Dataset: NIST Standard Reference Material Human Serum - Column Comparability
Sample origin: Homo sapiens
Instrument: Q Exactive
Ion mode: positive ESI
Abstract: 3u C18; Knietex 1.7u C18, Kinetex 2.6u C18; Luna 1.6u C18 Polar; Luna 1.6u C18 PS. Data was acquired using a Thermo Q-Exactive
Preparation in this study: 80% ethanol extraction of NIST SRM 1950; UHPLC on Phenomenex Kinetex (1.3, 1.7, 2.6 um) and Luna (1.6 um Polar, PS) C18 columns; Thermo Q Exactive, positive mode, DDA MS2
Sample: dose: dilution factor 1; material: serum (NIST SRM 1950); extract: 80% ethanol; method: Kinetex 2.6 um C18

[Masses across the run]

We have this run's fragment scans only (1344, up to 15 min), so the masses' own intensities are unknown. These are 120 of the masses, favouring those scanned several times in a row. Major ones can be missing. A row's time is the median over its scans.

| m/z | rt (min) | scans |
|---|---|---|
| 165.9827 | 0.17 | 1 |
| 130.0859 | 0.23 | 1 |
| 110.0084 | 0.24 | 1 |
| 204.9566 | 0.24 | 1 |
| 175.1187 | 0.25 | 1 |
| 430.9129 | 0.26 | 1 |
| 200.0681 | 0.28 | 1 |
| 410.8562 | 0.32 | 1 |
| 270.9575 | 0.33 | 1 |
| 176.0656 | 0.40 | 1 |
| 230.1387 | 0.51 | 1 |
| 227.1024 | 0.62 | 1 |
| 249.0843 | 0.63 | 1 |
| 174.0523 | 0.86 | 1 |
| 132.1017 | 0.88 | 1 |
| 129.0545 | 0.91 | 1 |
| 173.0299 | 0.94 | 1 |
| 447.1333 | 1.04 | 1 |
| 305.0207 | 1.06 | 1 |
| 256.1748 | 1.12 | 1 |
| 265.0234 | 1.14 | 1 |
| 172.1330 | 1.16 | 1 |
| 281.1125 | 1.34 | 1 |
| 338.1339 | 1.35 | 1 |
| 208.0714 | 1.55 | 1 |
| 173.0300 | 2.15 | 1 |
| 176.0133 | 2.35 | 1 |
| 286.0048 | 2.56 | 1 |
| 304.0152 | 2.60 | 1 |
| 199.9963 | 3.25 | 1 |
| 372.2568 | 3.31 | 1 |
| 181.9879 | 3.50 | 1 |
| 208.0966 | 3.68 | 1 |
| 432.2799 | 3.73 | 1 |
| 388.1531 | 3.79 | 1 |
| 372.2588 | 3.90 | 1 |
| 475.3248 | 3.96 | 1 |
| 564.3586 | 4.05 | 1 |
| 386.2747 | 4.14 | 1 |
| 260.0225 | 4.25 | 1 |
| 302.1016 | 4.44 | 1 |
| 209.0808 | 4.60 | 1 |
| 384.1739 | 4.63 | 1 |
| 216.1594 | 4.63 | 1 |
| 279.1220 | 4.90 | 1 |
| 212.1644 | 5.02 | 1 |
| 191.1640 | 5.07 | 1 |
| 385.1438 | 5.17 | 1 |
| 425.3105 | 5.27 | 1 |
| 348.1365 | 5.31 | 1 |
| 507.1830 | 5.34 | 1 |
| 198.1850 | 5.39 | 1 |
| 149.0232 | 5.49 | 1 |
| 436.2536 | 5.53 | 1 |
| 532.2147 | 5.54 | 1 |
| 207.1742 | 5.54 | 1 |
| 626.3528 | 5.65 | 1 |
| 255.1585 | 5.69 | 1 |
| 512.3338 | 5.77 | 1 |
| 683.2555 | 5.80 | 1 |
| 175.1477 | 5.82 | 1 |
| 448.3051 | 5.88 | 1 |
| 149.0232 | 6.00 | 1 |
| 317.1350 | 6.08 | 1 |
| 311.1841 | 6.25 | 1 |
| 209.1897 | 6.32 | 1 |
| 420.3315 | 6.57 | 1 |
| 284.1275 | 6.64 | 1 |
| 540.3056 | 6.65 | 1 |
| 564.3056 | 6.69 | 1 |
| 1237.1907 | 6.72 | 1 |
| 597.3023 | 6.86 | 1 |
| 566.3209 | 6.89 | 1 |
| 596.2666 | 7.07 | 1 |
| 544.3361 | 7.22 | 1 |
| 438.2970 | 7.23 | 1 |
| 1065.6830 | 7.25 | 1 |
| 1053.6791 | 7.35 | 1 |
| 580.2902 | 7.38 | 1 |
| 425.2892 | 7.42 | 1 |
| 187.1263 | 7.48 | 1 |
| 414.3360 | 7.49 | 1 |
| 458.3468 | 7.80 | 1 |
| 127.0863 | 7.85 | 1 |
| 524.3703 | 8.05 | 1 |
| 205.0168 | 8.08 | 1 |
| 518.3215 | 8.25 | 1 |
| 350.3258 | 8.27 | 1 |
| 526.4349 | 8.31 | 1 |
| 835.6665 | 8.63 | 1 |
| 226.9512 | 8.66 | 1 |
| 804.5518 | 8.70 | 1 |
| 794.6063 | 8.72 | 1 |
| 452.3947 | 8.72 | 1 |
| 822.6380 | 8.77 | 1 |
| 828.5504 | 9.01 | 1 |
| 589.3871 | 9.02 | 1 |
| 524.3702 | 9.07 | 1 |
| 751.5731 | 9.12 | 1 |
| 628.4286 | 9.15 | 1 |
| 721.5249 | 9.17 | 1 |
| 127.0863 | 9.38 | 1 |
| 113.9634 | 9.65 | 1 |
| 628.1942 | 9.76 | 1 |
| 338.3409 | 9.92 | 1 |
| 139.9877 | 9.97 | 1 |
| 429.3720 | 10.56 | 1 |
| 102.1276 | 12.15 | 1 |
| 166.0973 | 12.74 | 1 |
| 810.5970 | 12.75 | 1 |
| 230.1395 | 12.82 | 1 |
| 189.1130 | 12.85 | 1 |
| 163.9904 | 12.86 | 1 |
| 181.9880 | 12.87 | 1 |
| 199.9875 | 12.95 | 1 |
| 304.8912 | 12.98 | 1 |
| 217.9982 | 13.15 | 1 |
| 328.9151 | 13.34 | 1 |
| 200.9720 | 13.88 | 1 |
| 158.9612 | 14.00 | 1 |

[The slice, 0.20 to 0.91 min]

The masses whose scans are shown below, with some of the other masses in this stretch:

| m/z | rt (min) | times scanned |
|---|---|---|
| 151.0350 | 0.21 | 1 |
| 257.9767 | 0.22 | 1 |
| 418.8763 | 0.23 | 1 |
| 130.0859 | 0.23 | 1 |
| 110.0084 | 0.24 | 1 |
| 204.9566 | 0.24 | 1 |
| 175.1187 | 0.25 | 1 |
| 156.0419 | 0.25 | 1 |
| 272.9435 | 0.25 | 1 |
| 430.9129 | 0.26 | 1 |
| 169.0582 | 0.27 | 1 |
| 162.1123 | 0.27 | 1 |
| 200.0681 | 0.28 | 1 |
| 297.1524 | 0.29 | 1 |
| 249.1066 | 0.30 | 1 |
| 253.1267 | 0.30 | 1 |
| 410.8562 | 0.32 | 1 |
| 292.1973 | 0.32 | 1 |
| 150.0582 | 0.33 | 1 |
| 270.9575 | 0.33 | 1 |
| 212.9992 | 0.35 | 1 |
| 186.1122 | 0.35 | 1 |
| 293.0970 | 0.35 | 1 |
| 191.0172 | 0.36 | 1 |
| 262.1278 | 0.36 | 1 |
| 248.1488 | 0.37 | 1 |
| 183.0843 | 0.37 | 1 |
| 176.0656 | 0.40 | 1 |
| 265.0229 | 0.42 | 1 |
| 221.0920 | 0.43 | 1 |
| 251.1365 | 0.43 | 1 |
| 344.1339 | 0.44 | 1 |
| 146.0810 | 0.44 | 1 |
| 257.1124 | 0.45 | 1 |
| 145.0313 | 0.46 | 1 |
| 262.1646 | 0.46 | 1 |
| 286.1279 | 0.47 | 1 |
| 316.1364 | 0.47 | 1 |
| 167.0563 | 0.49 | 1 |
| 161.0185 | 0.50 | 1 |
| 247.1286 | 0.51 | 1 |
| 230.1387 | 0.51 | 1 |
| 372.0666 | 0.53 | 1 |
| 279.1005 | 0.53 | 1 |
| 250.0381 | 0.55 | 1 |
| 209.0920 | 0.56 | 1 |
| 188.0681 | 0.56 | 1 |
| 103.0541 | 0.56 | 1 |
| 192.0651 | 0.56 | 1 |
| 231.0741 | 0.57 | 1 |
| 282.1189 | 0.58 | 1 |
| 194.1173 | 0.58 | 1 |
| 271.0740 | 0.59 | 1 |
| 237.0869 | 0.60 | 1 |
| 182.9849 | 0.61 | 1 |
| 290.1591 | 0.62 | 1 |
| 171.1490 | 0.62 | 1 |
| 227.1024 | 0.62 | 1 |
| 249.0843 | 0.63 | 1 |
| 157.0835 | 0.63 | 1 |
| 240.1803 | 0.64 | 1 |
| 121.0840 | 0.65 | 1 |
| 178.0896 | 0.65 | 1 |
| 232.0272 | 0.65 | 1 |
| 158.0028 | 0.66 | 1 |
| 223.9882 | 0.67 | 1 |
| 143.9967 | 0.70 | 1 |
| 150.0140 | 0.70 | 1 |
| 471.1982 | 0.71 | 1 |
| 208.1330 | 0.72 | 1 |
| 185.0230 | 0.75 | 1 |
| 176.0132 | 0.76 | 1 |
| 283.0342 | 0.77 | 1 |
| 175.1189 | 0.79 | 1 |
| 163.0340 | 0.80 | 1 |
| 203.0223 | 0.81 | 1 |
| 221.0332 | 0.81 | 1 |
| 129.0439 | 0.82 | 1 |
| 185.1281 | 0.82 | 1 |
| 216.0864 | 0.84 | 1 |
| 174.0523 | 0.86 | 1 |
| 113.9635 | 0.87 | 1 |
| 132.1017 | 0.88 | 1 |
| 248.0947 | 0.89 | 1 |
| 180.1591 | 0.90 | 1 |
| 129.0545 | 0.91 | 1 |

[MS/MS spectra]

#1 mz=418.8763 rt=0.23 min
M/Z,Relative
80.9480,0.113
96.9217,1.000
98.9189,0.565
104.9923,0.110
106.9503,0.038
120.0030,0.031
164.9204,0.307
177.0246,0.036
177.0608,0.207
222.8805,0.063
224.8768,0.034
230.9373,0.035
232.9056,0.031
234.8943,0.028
Reads as inorganic or metal-containing ion. Estimated probability 0.80.

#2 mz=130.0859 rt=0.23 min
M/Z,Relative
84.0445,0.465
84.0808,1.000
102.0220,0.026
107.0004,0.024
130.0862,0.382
Ion formula C6H12NO2+; adduct and structure open. Estimated probability 1.00. Likely class: Carboxylic acids and derivatives.
Peaks:
- 84.0445 = C4H6NO+ loss of C2H6O
- 84.0808 = C5H10N+ loss of CH2O2
- 130.0862 = C6H12NO2+ (precursor)

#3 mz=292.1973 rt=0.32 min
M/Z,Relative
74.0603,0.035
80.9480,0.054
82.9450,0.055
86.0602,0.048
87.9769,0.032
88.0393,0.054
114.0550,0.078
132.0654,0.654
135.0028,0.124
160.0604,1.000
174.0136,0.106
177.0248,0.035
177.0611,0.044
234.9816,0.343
By mass alone: 88.0393 C3H6NO2+.

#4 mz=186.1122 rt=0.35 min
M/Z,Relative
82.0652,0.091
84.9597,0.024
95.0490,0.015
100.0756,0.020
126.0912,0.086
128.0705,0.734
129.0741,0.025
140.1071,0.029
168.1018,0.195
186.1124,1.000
Ion formula C9H16NO3+; adduct and structure open. Estimated probability 1.00.
Peaks:
- 82.0652 = C5H8N+ loss of C4H8O3
- 126.0912 = C7H12NO+ loss of C2H4O2
- 128.0705 = C6H10NO2+ loss of C3H6O
- 168.1018 = C9H14NO2+ loss of H2O
- 186.1124 = C9H16NO3+ (precursor)

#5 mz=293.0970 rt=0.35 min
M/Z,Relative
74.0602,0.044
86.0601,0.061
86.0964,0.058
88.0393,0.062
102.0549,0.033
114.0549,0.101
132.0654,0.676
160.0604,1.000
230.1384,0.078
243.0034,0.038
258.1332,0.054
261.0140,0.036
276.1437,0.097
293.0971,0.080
[M+H]+, C10H16N2O8, O=C(O)CN(CCN(CC(=O)O)CC(=O)O)CC(=O)O, EDTA [level 2]. Belongs to Organic acids and derivatives / Carboxylic acids and derivatives.
Peaks:
- 74.0602 = C3H8NO+
- 86.0601 = C4H8NO+
- 88.0393 = C3H6NO2+
- 102.0549 = C4H8NO2+ loss of C6H9NO6
- 114.0549 = C5H8NO2+ loss of C5H9NO6
- 132.0654 = C5H10NO3+ loss of C5H7NO5
- 160.0604 = C6H10NO4+ (piece *CCN(CC(=O)O)CC(=O)O)
- 293.0971 = C10H17N2O8+ (precursor)

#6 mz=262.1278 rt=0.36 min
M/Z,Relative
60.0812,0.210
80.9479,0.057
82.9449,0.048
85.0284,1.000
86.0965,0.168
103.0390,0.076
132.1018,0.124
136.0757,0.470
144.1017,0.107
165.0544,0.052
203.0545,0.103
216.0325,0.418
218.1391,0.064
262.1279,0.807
Ion formula C11H20NO6+; adduct and structure open. Estimated probability 0.99. Likely class: Fatty Acyls.
Peaks:
- 60.0812 = C3H10N+
- 85.0284 = C4H5O2+ loss of C7H15NO4
- 86.0965 = C5H12N+ loss of C6H8O6
- 103.0390 = C4H7O3+ loss of C7H13NO3
- 132.1018 = C6H14NO2+ loss of C5H6O4
- 136.0757 = C8H10NO+
- 144.1017 = C7H14NO2+ loss of C4H6O4
- 165.0544 = C9H9O3+
- 203.0545 = C8H11O6+ loss of C3H9N
- 218.1391 = C10H20NO4+ loss of CO2
- 262.1279 = C11H20NO6+ (precursor)

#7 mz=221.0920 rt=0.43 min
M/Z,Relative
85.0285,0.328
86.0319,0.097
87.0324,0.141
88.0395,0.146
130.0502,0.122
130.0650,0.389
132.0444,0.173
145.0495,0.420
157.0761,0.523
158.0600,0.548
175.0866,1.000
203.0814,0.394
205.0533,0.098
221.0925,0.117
Ion C11H13N2O3+, likely [M+H]+ of C11H12N2O3; structure open. Estimated probability 0.98.
Peaks:
- 85.0285 = C4H5O2+ loss of C7H8N2O
- 88.0395 = C3H6NO2+ loss of C8H7NO
- 130.0502 = C5H8NO3+ loss of C6H5N
- 130.0650 = C9H8N+ loss of C2H5NO3
- 132.0444 = C8H6NO+ loss of C3H7NO2
- 157.0761 = C10H9N2+ loss of CH2O2 + H2O
- 158.0600 = C10H8NO+ loss of CH5NO2
- 175.0866 = C10H11N2O+ loss of CH2O2
- 203.0814 = C11H11N2O2+ loss of H2O
- 221.0925 = C11H13N2O3+ (precursor)
Candidates for C11H12N2O3 [M+H]+, with the chance of each:
- Oxindolylalanine, NC(CC1C(=O)Nc2ccccc21)C(=O)O: 33%
- O=C(O)C1CC2(O)c3ccccc3NC2N1: 12%
- O=CC1CC2(O)c3ccccc3NC2(O)N1: 5%
- something else: 50%

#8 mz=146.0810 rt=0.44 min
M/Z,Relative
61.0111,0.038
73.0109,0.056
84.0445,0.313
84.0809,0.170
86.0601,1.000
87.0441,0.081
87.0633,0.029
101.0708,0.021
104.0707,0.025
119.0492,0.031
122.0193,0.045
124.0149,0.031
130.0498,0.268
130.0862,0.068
Level 3: C6H11NO3 | [M+H]+ | 4-acetamidobutanoate or isomer | CC(=O)NCCCC(=O)O. Class: Carboxylic acids and derivatives.
Peaks:
- 84.0809 = C5H10N+ loss of CH2O3
- 86.0601 = C4H8NO+ loss of C2H4O2
- 87.0441 = C4H7O2+ loss of C2H5NO
- 104.0707 = C4H10NO2+ loss of C2H2O

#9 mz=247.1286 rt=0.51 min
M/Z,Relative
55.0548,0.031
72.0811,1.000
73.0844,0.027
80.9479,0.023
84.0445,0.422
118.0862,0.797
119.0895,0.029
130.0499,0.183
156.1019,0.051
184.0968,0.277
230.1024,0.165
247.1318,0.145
Likely gamma-glutamylvaline, CC(C)C(NC(=O)CCC(N)C(=O)O)C(=O)O (C10H18N2O5, [M+H]+). Estimated probability 0.71. Likely class: Carboxylic acids and derivatives.
Peaks:
- 72.0811 = C4H10N+ valine immonium
- 84.0445 = C4H6NO+ loss of C6H13NO4
- 118.0862 = C5H12NO2+ (piece *NC(C(=O)O)C(C)C)
- 130.0499 = C5H8NO3+ (piece *C(=O)CCC(N)C(=O)O)
- 156.1019 = C8H14NO2+ loss of C2H5NO3
- 184.0968 = C9H14NO3+ loss of CH5NO2
- 230.1024 = C10H16NO5+ loss of NH3
Candidates for C10H18N2O5 [M+H]+, with the chance of each:
- gamma-glutamylvaline, CC(C)C(NC(=O)CCC(N)C(=O)O)C(=O)O: 71%
- 2-amino-5-[[(1S)-1-carboxybutyl]amino]-5-oxopentanoic acid, CCCC(NC(=O)CCC(N)C(=O)O)C(=O)O: 4%
- something else: 25%

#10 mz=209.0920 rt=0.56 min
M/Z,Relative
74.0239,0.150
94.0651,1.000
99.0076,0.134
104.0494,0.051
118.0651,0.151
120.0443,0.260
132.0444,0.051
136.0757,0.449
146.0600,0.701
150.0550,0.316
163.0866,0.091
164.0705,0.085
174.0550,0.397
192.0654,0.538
Level 2: Kynurenine | C10H12N2O3 | [M+H]+ | Nc1ccccc1C(=O)CC(N)C(=O)O. Belongs to Organic oxygen compounds > Organooxygen compounds.
Peaks:
- 74.0239 = C2H4NO2+ loss of C8H9NO
- 94.0651 = C6H8N+ (piece *c1ccccc1N)
- 99.0076 = C4H3O3+ loss of C6H10N2
- 104.0494 = C7H6N+ loss of C3H7NO3
- 118.0651 = C8H8N+ loss of C2H5NO3
- 120.0443 = C7H6NO+ (piece *C(=O)c1ccccc1N)
- 132.0444 = C8H6NO+ loss of C2H7NO2
- 136.0757 = C8H10NO+ (piece *CC(=O)c1ccccc1N)
- 146.0600 = C9H8NO+ loss of CH5NO2
- 150.0550 = C8H8NO2+ loss of C2H5NO
- 163.0866 = C9H11N2O+ loss of CH2O2
- 164.0705 = C9H10NO2+ loss of CH3NO
- 174.0550 = C10H8NO2+ loss of H2O + NH3
- 192.0654 = C10H10NO3+ loss of NH3

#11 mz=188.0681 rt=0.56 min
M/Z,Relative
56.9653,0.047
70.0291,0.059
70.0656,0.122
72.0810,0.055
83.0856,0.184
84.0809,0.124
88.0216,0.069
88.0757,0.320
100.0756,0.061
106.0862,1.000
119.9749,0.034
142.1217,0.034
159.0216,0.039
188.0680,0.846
Ion formula C9H11NNaO2+; adduct and structure open. Another ion of the same compound would help confirm this.

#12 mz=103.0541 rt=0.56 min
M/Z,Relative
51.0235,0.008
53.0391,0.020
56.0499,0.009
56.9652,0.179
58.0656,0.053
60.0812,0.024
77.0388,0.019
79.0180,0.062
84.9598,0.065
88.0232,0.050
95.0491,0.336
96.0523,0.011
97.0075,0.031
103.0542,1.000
Ion formula C8H7+; adduct and structure open. May be an in-source fragment.

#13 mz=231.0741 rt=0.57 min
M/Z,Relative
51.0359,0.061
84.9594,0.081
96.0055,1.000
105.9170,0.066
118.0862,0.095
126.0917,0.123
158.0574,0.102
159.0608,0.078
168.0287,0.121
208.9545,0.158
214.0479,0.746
Comes out with scan 10, and the two masses fit one molecule, C10H12N2O3, as [M+H]+ there and [M+Na]+ here. Going by this scan only: Mass differences fit NH3 to 214.0479. By mass alone: 118.0862 C5H12NO2+. Ranked ion formulas (unconfirmed): C10H12N2NaO3+, score 0.36; C5H16N2O6P+, score 0.12.

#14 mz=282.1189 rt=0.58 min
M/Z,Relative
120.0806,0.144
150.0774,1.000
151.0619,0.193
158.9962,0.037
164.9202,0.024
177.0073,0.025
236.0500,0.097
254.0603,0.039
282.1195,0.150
Tentative composition C11H16N5O4+. Estimated probability 0.83. Likely class: Purine nucleosides.
Peaks:
- 120.0806 = C8H10N+ loss of C3H6N4O4
- 150.0774 = C6H8N5+ loss of C5H8O4
- 151.0619 = C6H7N4O+ loss of C5H9NO3
- 282.1195 = C11H16N5O4+ (precursor)

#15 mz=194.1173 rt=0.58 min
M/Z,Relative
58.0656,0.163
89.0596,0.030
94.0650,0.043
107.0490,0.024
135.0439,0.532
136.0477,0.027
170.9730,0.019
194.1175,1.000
[M]+ of C11H16NO2; a weak lead is (4-carboxyphenyl)methyl-trimethylazanium, C[N+](C)(C)Cc1ccc(C(=O)O)cc1 or something close to it. Estimated probability 0.52.
Peaks:
- 58.0656 = C3H8N+ loss of C8H8O2
- 94.0650 = C6H8N+ loss of C5H8O2
- 107.0490 = C7H7O+ loss of C4H9NO
- 135.0439 = C8H7O2+ loss of C3H9N
- 194.1175 = C11H16NO2+ (precursor)
Candidates for C11H16NO2 [M]+, with the chance of each:
- (4-carboxyphenyl)methyl-trimethylazanium, C[N+](C)(C)Cc1ccc(C(=O)O)cc1: 35%
- (3-carboxyphenyl)methyl-trimethylazanium, C[N+](C)(C)Cc1cccc(C(=O)O)c1: 6%
- something else: 59%

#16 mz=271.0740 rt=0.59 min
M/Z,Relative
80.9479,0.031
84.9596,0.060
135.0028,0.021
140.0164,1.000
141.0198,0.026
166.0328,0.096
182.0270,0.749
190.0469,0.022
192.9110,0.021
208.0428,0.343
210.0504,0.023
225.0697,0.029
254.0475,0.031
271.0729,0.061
Likely 3-(Cystein-S-yl)paracetamol, CC(=O)Nc1ccc(O)c(SCC(N)C(=O)O)c1 (C11H14N2O4S, [M+H]+). Estimated probability 0.76. Likely class: Carboxylic acids and derivatives.
Peaks:
- 140.0164 = C6H6NOS+ loss of C5H9NO3
- 166.0328 = C8H8NOS+ loss of C3H7NO3
- 182.0270 = C8H8NO2S+ (piece *Sc1cc(NC(C)=O)ccc1O)
- 208.0428 = C10H10NO2S+ loss of CH5NO2
- 271.0729 = C11H15N2O4S+ (precursor)
Candidates for C11H14N2O4S [M+H]+, with the chance of each:
- 3-(Cystein-S-yl)paracetamol, CC(=O)Nc1ccc(O)c(SCC(N)C(=O)O)c1: 76%
- something else: 24%

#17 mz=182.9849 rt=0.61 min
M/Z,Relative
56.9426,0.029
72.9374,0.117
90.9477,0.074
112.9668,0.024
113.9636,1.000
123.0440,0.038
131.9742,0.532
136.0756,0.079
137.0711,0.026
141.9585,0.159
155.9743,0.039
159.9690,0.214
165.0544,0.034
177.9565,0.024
Reads as inorganic or metal-containing ion. Estimated probability 0.80.

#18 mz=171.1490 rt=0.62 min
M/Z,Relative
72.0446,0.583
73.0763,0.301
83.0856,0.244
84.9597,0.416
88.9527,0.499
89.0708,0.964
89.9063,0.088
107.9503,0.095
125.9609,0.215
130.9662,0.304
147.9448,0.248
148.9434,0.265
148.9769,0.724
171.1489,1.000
Ion C9H19N2O+, likely [M+H]+ of C9H18N2O; structure open.

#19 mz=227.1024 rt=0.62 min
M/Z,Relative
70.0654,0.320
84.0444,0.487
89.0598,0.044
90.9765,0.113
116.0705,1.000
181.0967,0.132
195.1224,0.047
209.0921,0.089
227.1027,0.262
Level 2: PyroGlu-Pro | C10H14N2O4 | [M+H]+ | O=C1CCC(C(=O)N2CCCC2C(=O)O)N1. Compound class: Carboxylic acids and derivatives.
Peaks:
- 70.0654 = C4H8N+ pyrrolinium (proline/pyrrolidine immonium)
- 84.0444 = C4H6NO+ (piece *C1CCC(=O)N1)
- 116.0705 = C5H10NO2+ loss of C5H5NO2
- 181.0967 = C9H13N2O2+ loss of CH2O2
- 209.0921 = C10H13N2O3+ loss of H2O
- 227.1027 = C10H15N2O4+ (precursor)

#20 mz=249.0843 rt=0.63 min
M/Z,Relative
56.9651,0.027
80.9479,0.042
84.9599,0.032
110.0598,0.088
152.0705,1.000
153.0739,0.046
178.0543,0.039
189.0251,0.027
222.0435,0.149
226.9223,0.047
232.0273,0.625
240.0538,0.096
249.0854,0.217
Appears at about the same time as scan 19, and the two masses fit one molecule, C10H14N2O4, as [M+H]+ there and [M+Na]+ here. [M+Na]+ of C10H14N2O4; a weak lead is PyroGlu-Pro, O=C1CCC(C(=O)N2CCCC2C(=O)O)N1 or something close to it. Estimated probability 0.54. Likely class: Carboxylic acids and derivatives. Another ion of the same compound would help confirm this.
Peaks:
- 110.0598 = C6H8NO+ loss of C4H6NNaO3
- 152.0705 = C8H10NO2+ loss of C2H4NNaO2
- 249.0854 = C10H14N2NaO4+ (precursor)

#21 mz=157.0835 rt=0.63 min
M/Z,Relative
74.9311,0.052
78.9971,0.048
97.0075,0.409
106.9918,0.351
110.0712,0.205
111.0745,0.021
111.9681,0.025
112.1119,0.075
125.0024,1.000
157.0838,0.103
Ion formula C6H14NaO3+; adduct and structure open. Another ion of the same compound would help confirm this. Some main peaks are unassigned, so the spectrum may be mixed.

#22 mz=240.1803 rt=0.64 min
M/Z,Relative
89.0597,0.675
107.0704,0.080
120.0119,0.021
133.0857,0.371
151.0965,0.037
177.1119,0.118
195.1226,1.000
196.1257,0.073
Likely 3,6,9,12-Tetraoxatetradecan-1-ol, CCOCCOCCOCCOCCO (C10H22O5, [M+NH4]+). Estimated probability 0.73. Likely class: Organooxygen compounds.
Peaks:
- 89.0597 = C4H9O2+
- 107.0704 = C4H11O3+ (piece *OCCOCCO)
- 177.1119 = C8H17O4+
- 195.1226 = C8H19O5+ loss of C2H7N
Candidates for C10H22O5 [M+NH4]+, with the chance of each:
- 3,6,9,12-Tetraoxatetradecan-1-ol, CCOCCOCCOCCOCCO: 73%
- something else: 27%

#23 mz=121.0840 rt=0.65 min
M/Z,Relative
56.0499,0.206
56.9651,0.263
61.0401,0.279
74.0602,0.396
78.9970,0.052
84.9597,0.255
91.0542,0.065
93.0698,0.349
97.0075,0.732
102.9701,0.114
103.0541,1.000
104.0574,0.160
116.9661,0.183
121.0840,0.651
By mass alone: 74.0602 C3H8NO+.

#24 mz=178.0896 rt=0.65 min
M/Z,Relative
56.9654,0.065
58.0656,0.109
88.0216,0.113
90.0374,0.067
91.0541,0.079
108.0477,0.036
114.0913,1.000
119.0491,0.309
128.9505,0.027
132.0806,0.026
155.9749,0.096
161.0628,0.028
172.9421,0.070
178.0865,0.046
Tentative composition C7H16NO2S+. This spectrum alone may not be enough to confirm it. Estimated probability 0.80.
Peaks:
- 58.0656 = C3H8N+ loss of C4H8O2S
- 88.0216 = C3H6NS+ loss of C4H10O2
- 90.0374 = C3H8NS+ loss of C4H8O2
- 91.0541 = C7H7+
- 114.0913 = C6H12NO+ loss of CH4OS

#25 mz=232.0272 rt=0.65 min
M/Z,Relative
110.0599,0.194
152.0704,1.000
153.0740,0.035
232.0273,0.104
[M+H]+ of C8H9NO5S; best candidate, uncertain: Paracetamol sulfate, CC(=O)Nc1ccc(OS(=O)(=O)O)cc1. Estimated probability 0.59. Likely class: Organic sulfuric acids and derivatives.
Peaks:
- 110.0599 = C6H8NO+ loss of C2H2O4S
- 152.0704 = C8H10NO2+ loss of SO3
- 232.0273 = C8H10NO5S+ (precursor)
Candidates for C8H9NO5S [M+H]+, with the chance of each:
- Paracetamol sulfate, CC(=O)Nc1ccc(OS(=O)(=O)O)cc1: 59%
- something else: 41%

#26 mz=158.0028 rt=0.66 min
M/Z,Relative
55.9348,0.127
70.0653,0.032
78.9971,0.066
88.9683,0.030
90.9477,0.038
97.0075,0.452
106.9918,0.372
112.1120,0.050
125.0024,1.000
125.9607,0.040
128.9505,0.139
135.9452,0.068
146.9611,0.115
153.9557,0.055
Reads as inorganic or metal-containing ion. This scan alone may not settle the call. Estimated probability 0.78.

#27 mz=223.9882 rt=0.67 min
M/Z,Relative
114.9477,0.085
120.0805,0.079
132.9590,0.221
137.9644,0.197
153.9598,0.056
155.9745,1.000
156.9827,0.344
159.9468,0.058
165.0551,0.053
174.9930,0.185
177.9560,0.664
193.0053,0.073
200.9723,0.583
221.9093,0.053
Reads as inorganic or metal-containing ion. Estimated probability 0.80.

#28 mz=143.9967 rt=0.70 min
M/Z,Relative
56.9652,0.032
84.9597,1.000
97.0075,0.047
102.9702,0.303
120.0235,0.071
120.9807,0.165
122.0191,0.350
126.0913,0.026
Reads as inorganic or metal-containing ion. Estimated probability 0.80.

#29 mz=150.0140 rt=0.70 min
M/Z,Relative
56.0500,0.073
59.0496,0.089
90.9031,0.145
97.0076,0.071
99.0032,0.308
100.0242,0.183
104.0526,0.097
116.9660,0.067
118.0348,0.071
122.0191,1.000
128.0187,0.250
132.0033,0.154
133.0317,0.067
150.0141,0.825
Mass differences fit H2O to 132.0033, CO to 122.0191.

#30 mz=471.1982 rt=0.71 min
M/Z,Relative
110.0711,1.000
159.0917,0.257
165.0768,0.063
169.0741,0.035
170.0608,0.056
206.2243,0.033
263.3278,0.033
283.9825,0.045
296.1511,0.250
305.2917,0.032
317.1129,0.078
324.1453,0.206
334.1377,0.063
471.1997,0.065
Likely NC(Cc1cnc[nH]1)C(=O)NC(Cc1c[nH]c2ccccc12)C(=O)NC(CCC(=O)O)C(=O)O or a close isomer (C22H26N6O6, [M+H]+). Estimated probability 0.76. Likely class: Polypeptides.
Peaks:
- 110.0711 = C5H8N3+
- 159.0917 = C10H11N2+
- 165.0768 = C7H9N4O+
- 170.0608 = C11H8NO+
- 296.1511 = C16H18N5O+ loss of C6H9NO5
- 317.1129 = C16H17N2O5+ loss of C6H10N4O
- 324.1453 = C17H18N5O2+ loss of C5H9NO4
- 471.1997 = C22H27N6O6+ (precursor)

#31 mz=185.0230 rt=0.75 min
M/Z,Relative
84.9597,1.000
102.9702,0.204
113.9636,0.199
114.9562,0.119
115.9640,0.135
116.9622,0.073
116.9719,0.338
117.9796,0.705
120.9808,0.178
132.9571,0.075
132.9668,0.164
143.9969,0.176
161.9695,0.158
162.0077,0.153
Reads as inorganic or metal-containing ion. Estimated probability 0.80.

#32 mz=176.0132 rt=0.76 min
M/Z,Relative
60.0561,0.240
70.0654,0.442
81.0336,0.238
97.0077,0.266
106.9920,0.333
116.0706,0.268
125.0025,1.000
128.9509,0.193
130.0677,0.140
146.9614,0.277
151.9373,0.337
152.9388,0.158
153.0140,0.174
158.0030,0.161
Reads as inorganic or metal-containing ion. This scan alone may not settle the call. Estimated probability 0.78.

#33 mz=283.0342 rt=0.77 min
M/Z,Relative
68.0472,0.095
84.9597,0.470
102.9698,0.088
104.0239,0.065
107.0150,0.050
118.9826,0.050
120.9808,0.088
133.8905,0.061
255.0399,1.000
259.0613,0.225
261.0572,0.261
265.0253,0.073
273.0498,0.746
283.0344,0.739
Probably not a sample metabolite as such: calcium adduct ion, CaC8H11N4O5+. Estimated probability 0.64.

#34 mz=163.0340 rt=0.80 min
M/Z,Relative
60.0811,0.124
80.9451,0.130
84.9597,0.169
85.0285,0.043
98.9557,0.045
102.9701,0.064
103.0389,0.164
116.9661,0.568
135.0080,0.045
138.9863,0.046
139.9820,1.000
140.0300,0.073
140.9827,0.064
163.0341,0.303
Reads as inorganic or metal-containing ion. Estimated probability 0.80.

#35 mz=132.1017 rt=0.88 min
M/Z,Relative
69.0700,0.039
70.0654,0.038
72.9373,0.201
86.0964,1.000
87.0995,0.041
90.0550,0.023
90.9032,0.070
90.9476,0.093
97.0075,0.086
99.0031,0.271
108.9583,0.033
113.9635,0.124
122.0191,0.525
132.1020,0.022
Ion C6H14NO2+, likely [M+H]+ of C6H13NO2; structure open. Some main peaks are unassigned, so the spectrum may be mixed.

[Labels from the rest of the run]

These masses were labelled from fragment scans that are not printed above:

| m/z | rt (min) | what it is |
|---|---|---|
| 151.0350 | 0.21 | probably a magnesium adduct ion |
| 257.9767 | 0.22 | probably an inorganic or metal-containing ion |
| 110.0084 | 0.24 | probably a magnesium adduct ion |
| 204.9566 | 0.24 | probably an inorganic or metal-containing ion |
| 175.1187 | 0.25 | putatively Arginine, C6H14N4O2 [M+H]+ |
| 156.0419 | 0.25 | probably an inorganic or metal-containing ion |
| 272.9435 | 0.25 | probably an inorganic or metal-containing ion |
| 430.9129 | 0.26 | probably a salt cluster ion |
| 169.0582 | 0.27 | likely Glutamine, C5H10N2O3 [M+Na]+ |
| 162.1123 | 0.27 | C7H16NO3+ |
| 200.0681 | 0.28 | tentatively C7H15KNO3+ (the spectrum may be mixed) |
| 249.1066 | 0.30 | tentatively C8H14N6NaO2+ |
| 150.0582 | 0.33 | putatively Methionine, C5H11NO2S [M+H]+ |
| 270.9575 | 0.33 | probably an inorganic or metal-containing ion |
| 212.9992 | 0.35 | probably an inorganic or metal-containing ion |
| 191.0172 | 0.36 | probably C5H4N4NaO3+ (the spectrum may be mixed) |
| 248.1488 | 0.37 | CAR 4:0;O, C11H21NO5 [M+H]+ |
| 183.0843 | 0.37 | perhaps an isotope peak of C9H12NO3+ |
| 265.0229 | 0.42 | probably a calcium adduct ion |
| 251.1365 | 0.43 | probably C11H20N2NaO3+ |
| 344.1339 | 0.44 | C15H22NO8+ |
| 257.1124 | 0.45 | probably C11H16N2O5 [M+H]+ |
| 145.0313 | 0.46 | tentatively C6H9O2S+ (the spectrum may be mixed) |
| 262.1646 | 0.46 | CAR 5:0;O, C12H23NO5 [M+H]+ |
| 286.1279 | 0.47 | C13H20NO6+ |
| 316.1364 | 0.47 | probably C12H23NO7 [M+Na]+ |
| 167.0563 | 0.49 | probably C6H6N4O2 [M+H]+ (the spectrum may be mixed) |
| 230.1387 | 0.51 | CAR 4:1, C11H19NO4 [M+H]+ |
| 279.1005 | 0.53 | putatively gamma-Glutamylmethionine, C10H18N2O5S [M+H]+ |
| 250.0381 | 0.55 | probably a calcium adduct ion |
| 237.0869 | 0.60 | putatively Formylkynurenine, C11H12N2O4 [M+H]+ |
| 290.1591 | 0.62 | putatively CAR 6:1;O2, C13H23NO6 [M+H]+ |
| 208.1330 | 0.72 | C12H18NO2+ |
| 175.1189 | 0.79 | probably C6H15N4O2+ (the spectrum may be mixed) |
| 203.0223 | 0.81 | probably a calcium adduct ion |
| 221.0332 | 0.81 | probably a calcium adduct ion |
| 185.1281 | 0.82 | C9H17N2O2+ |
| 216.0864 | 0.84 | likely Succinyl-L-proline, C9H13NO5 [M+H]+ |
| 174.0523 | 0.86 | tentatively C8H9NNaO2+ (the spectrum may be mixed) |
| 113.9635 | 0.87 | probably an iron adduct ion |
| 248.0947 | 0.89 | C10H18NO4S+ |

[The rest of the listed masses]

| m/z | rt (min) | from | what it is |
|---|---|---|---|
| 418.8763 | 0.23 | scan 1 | probably an inorganic or metal-containing ion |
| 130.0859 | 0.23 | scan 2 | C6H12NO2+ |
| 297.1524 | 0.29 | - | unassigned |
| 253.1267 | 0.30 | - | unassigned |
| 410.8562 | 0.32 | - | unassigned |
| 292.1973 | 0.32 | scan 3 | unassigned |
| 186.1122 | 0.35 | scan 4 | C9H16NO3+ |
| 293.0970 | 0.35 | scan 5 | putatively EDTA, C10H16N2O8 [M+H]+, usually a lab contaminant |
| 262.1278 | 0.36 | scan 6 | C11H20NO6+ |
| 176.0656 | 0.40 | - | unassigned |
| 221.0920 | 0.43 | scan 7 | probably C11H12N2O3 [M+H]+ |
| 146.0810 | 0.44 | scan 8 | tentatively 4-acetamidobutanoate or an isomer, C6H11NO3 [M+H]+ |
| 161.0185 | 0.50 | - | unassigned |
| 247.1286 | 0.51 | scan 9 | likely gamma-glutamylvaline, C10H18N2O5 [M+H]+ |
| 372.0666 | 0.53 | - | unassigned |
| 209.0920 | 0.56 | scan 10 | putatively Kynurenine, C10H12N2O3 [M+H]+ |
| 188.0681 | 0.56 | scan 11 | probably C9H11NNaO2+ |
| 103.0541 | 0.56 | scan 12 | probably C8H7+ |
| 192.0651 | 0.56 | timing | probably [M+H-NH3]+ of the molecule that gives 209.0920 (putatively Kynurenine) |
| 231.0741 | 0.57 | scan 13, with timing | probably [M+Na]+ of the molecule that gives 209.0920 (putatively Kynurenine) |
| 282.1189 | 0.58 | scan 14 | tentatively C11H16N5O4+ |
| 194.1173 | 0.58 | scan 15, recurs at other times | tentatively (4-carboxyphenyl)methyl-trimethylazanium or an isomer, C11H16NO2 [M]+, usually a lab contaminant (perhaps background, or a peak's tail) |
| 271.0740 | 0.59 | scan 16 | likely 3-(Cystein-S-yl)paracetamol, C11H14N2O4S [M+H]+ |
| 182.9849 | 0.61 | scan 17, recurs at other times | probably an inorganic or metal-containing ion (perhaps background, or a peak's tail) |
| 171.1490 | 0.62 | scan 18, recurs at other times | probably C9H18N2O [M+H]+ (perhaps background, or a peak's tail) |
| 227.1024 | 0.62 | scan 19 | putatively PyroGlu-Pro, C10H14N2O4 [M+H]+ |
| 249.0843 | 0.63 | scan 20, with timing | probably [M+Na]+ of the molecule that gives 227.1024 (putatively PyroGlu-Pro) |
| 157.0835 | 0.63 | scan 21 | probably C6H14NaO3+ (the spectrum may be mixed) |
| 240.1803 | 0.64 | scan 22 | likely 3,6,9,12-Tetraoxatetradecan-1-ol, C10H22O5 [M+NH4]+, usually a lab contaminant |
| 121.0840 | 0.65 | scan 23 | unassigned |
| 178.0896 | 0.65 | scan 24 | tentatively C7H16NO2S+ |
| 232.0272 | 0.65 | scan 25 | tentatively Paracetamol sulfate, C8H9NO5S [M+H]+ |
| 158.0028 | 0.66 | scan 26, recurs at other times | probably an inorganic or metal-containing ion (perhaps background, or a peak's tail) |
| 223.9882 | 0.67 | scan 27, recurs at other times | probably an inorganic or metal-containing ion (perhaps background, or a peak's tail) |
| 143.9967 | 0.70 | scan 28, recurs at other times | probably an inorganic or metal-containing ion (perhaps background, or a peak's tail) |
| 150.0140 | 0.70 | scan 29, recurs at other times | unassigned (perhaps background, or a peak's tail) |
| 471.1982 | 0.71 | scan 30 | likely NC(Cc1cnc[nH]1)C(=O)NC(Cc1c[nH]c2ccccc12)C(=O)NC(CCC(=O)O)C(=O)O or an isomer, C22H26N6O6 [M+H]+ |
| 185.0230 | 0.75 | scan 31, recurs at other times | probably an inorganic or metal-containing ion (perhaps background, or a peak's tail) |
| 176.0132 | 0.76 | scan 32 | probably an inorganic or metal-containing ion |
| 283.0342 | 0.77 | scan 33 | probably a calcium adduct ion |
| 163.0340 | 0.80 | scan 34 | probably an inorganic or metal-containing ion |
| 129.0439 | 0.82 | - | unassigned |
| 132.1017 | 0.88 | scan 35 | probably C6H13NO2 [M+H]+ (the spectrum may be mixed) |
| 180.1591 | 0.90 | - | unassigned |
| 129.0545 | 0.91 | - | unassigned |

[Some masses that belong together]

- At 0.56 min, 3 masses probably come from one molecule, putatively Kynurenine (C10H12N2O3): 209.0920 [M+H]+, 231.0741 [M+Na]+ and 192.0651 [M+H-NH3]+.
- At 0.62 min, 2 masses probably come from one molecule, putatively PyroGlu-Pro (C10H14N2O4): 227.1024 [M+H]+ and 249.0843 [M+Na]+.